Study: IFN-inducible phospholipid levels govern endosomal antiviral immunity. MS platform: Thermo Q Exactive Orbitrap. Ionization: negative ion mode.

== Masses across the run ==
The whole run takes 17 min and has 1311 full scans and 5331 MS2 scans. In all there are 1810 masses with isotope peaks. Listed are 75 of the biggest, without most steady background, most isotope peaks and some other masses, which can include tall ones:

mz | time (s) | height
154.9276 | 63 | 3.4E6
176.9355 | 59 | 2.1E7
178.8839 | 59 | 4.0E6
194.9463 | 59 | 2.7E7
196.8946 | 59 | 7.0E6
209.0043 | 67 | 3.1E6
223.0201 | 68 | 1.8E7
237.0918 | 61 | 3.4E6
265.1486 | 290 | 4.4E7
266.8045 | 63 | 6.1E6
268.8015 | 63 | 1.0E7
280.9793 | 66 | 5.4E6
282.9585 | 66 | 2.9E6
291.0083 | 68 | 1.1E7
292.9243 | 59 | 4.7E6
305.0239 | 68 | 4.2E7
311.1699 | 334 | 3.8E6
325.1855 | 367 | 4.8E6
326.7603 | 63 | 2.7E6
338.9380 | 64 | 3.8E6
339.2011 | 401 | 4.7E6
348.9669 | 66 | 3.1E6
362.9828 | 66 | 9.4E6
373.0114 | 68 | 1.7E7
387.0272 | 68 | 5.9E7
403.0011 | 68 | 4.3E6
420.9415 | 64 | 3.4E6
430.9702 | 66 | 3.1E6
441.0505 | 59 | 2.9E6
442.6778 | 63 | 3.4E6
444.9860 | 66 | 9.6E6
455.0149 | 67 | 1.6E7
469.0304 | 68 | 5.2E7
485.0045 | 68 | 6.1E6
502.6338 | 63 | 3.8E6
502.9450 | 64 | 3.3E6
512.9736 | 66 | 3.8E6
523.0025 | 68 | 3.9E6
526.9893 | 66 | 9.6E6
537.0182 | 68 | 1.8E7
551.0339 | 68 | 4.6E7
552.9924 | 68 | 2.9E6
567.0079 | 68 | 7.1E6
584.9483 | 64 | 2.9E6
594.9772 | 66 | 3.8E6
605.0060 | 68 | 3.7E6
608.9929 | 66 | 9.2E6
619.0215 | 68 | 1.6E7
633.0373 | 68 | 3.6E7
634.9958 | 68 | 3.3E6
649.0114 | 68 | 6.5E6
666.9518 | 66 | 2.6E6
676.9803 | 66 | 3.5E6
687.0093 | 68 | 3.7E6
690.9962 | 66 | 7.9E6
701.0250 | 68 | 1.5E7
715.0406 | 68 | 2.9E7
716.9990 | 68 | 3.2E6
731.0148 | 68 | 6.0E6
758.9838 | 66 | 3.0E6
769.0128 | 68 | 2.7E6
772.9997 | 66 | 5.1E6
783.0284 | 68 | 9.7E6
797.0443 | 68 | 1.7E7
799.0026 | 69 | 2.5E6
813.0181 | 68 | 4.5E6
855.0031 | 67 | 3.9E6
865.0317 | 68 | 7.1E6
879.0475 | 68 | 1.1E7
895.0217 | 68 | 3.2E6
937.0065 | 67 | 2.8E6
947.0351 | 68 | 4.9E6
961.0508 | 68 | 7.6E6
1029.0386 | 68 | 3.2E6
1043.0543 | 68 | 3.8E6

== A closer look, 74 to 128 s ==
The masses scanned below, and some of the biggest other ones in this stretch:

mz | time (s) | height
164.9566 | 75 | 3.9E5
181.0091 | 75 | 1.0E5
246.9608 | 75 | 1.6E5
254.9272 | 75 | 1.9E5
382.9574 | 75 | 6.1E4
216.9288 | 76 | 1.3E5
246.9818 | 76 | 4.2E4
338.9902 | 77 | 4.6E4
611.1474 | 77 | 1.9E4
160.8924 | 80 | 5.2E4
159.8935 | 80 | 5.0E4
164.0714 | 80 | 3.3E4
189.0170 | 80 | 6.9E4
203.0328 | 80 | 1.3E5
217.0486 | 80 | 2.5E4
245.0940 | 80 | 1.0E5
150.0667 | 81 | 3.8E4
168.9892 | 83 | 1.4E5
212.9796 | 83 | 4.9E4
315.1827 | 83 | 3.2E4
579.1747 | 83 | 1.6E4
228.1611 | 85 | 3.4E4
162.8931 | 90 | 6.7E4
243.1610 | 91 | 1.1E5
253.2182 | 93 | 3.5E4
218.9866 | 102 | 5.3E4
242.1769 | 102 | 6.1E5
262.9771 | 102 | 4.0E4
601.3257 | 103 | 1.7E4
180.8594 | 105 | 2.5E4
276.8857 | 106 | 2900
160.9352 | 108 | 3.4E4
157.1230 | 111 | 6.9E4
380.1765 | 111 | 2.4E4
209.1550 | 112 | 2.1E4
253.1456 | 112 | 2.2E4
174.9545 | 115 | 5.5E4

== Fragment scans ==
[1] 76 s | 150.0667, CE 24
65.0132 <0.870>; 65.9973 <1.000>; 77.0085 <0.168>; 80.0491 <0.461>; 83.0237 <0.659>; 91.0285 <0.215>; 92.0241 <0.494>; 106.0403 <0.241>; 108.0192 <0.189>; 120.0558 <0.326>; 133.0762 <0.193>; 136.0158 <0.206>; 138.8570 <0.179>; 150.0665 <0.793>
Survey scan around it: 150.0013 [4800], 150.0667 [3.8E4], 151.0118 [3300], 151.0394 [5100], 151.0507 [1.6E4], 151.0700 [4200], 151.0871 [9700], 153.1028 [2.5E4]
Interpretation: Losses from the precursor: CH2O to 120.0558, C3H6 to 108.0192.

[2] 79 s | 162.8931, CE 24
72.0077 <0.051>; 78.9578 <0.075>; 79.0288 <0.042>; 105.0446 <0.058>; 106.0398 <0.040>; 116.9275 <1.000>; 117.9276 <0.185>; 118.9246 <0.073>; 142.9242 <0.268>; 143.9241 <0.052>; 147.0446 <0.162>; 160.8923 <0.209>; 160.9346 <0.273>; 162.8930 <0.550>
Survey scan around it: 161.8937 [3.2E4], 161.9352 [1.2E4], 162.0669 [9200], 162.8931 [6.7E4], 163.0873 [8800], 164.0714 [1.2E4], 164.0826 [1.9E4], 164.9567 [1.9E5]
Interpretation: Likely inorganic or metal-containing ion.

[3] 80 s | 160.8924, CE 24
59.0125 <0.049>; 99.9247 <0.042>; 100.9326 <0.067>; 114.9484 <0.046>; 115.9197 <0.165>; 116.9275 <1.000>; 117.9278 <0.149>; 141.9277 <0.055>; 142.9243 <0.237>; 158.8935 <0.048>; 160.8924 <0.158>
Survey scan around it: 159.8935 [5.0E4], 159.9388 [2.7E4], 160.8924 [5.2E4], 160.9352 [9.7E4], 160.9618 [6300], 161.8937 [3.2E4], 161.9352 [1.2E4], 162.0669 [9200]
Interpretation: Likely inorganic or metal-containing ion. The spectrum may be mixed.

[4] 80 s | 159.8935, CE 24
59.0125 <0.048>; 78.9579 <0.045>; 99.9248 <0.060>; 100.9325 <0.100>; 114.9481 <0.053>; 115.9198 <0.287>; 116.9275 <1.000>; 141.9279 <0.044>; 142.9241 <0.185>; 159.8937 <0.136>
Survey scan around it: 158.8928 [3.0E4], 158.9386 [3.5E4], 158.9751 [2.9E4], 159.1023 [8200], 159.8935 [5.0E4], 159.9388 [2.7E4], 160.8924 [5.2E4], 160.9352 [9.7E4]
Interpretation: Likely inorganic or metal-containing ion. The spectrum may be mixed.

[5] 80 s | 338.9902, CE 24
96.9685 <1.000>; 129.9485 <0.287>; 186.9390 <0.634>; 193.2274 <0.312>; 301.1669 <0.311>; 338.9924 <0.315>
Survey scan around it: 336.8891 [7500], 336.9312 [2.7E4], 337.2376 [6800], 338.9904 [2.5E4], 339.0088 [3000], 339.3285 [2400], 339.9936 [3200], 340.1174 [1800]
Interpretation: Best ion formula, uncertain: C6H13O12P2-. Much of the strong signal is not assigned to this ion.

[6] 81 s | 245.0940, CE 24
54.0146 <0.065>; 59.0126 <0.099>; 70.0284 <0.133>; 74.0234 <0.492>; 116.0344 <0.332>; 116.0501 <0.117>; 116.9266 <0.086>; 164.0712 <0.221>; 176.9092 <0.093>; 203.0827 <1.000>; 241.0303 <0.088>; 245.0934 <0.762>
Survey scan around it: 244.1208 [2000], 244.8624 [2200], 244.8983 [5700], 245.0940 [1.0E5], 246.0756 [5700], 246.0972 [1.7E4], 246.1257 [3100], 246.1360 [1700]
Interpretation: Tentatively N-Acetyltryptophan, CC(=O)NC(Cc1c[nH]c2ccccc12)C(=O)O (C13H14N2O3, [M-H]-). This spectrum alone may not be enough to confirm it.
Possible structures for C13H14N2O3 [M-H]- (probability): N-Acetyltryptophan, CC(=O)NC(Cc1c[nH]c2ccccc12)C(=O)O 0.54 | other 0.46
Assigned peaks: 116.0501 = C8H6N- | 164.0712 = C9H10NO2- loss of C4H3NO | 203.0827 = C11H11N2O2- loss of C2H2O | 245.0934 = precursor

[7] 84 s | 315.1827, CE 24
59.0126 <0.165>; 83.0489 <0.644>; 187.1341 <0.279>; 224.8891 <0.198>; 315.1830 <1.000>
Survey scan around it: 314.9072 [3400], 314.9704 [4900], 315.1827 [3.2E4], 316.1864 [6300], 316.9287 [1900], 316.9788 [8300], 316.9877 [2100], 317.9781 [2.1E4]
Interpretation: Best ion formula, uncertain: C16H27O6-.

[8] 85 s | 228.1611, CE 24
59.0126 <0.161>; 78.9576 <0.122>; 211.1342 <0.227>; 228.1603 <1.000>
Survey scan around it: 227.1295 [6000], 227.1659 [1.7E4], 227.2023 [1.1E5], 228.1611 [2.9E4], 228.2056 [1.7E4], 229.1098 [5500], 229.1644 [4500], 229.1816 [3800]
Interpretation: Best ion formula, uncertain: C12H22NO3-. A better scan would help confirm this.

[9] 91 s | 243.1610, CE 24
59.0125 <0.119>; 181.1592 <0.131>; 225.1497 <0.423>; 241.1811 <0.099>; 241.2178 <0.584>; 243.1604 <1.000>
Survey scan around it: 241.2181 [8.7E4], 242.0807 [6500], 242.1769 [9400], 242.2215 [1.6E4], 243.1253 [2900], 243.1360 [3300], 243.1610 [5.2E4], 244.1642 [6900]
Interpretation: Ion formula C13H23O4-; adduct and structure open.

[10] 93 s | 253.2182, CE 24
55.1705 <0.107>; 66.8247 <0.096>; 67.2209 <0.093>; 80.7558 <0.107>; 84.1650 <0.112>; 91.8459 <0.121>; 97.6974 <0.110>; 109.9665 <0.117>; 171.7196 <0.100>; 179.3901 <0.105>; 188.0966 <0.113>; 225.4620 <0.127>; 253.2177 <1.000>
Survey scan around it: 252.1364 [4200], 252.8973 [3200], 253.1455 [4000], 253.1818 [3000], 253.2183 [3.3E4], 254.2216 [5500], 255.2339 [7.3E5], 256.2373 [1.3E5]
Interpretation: Best ion formula, uncertain: C16H29O2-. A better scan would help confirm this. Much of the strong signal is not assigned to this ion.

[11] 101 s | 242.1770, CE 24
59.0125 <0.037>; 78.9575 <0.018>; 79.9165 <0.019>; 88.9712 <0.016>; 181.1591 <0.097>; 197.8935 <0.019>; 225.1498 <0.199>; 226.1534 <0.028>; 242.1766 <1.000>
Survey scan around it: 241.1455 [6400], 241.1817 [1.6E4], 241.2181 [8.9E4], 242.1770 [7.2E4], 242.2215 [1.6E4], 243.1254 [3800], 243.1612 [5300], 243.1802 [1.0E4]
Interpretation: Best ion formula, uncertain: C13H24NO3-. This spectrum alone may not be enough to confirm it.
Possible structures for C13H25NO3 [M-H]- (probability): 13-amino-13-oxotridecanoic acid, NC(=O)CCCCCCCCCCCC(=O)O (in silico) 0.10 | other 0.90
Assigned peaks: 225.1498 = C13H21O3- loss of NH3 | 242.1766 = precursor

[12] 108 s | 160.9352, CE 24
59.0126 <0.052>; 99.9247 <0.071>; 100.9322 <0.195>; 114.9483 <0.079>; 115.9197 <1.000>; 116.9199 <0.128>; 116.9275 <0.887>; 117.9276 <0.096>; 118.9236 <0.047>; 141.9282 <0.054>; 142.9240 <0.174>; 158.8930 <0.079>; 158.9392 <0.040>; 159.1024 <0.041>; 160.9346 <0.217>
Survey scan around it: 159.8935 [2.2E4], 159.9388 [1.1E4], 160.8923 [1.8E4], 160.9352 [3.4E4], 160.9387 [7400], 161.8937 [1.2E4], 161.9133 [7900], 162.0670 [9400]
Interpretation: Likely inorganic or metal-containing ion. The spectrum may be mixed.

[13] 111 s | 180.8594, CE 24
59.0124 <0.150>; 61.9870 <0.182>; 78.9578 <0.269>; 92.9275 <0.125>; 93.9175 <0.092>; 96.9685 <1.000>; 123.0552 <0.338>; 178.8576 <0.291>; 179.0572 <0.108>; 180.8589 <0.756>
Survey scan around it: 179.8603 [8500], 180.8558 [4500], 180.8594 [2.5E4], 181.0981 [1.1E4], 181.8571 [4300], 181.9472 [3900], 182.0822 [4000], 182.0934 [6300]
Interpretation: Likely inorganic or metal-containing ion. The spectrum may be mixed.

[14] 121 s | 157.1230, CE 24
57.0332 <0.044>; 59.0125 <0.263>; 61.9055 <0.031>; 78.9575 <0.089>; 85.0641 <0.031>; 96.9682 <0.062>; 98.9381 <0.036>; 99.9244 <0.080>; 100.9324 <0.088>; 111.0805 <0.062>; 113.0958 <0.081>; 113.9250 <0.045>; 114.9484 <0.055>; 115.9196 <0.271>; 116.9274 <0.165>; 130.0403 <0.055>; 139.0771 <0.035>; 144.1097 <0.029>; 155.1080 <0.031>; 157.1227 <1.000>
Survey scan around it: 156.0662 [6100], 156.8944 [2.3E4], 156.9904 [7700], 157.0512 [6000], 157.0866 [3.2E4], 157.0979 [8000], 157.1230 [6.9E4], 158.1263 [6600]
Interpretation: Unknown. The spectrum may be mixed.

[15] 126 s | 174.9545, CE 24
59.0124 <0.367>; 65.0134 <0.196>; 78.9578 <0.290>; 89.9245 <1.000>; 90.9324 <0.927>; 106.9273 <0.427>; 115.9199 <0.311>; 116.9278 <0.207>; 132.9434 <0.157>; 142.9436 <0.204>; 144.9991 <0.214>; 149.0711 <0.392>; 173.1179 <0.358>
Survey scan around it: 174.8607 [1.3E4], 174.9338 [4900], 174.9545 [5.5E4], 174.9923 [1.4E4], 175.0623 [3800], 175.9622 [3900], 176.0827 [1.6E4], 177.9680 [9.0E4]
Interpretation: Likely inorganic or metal-containing ion.

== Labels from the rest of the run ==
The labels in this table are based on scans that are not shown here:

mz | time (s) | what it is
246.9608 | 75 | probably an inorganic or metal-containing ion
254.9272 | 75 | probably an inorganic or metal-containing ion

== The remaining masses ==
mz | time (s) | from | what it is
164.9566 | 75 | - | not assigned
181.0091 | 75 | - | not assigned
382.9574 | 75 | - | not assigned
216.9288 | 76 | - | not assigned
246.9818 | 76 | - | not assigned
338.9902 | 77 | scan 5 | tentatively C6H13O12P2- (the spectrum may be mixed)
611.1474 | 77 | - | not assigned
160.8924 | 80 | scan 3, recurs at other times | probably an inorganic or metal-containing ion (perhaps background, or a peak's tail)
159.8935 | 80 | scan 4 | probably an inorganic or metal-containing ion
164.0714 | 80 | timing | probably an in-source fragment of the molecule that gives 245.0940 (tentatively N-Acetyltryptophan)
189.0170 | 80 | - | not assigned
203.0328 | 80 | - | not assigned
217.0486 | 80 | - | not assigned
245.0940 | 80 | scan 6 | tentatively N-Acetyltryptophan, C13H14N2O3 [M-H]-
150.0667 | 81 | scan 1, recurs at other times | not assigned (perhaps background, or a peak's tail)
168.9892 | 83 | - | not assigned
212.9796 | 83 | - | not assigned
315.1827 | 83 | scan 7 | tentatively C16H27O6-
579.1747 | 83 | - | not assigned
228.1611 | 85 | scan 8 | tentatively C12H22NO3-
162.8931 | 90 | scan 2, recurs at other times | probably an inorganic or metal-containing ion (perhaps background, or a peak's tail)
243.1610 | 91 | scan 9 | probably C13H23O4-
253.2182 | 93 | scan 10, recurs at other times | tentatively C16H29O2- (the spectrum may be mixed) (perhaps background, or a peak's tail)
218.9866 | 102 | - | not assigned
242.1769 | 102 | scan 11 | tentatively C13H24NO3-
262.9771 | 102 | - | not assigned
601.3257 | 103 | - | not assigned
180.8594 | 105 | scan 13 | probably an inorganic or metal-containing ion
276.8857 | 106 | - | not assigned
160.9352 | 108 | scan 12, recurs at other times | probably an inorganic or metal-containing ion (perhaps background, or a peak's tail)
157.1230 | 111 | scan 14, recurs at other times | not assigned (perhaps background, or a peak's tail)
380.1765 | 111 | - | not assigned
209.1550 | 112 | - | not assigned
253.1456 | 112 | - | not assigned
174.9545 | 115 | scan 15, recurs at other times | probably an inorganic or metal-containing ion (perhaps background, or a peak's tail)

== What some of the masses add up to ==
- At 80 s, 2 masses probably come from one molecule, tentatively N-Acetyltryptophan (C13H14N2O3): 245.0940 [M-H]- and 164.0714 fragment.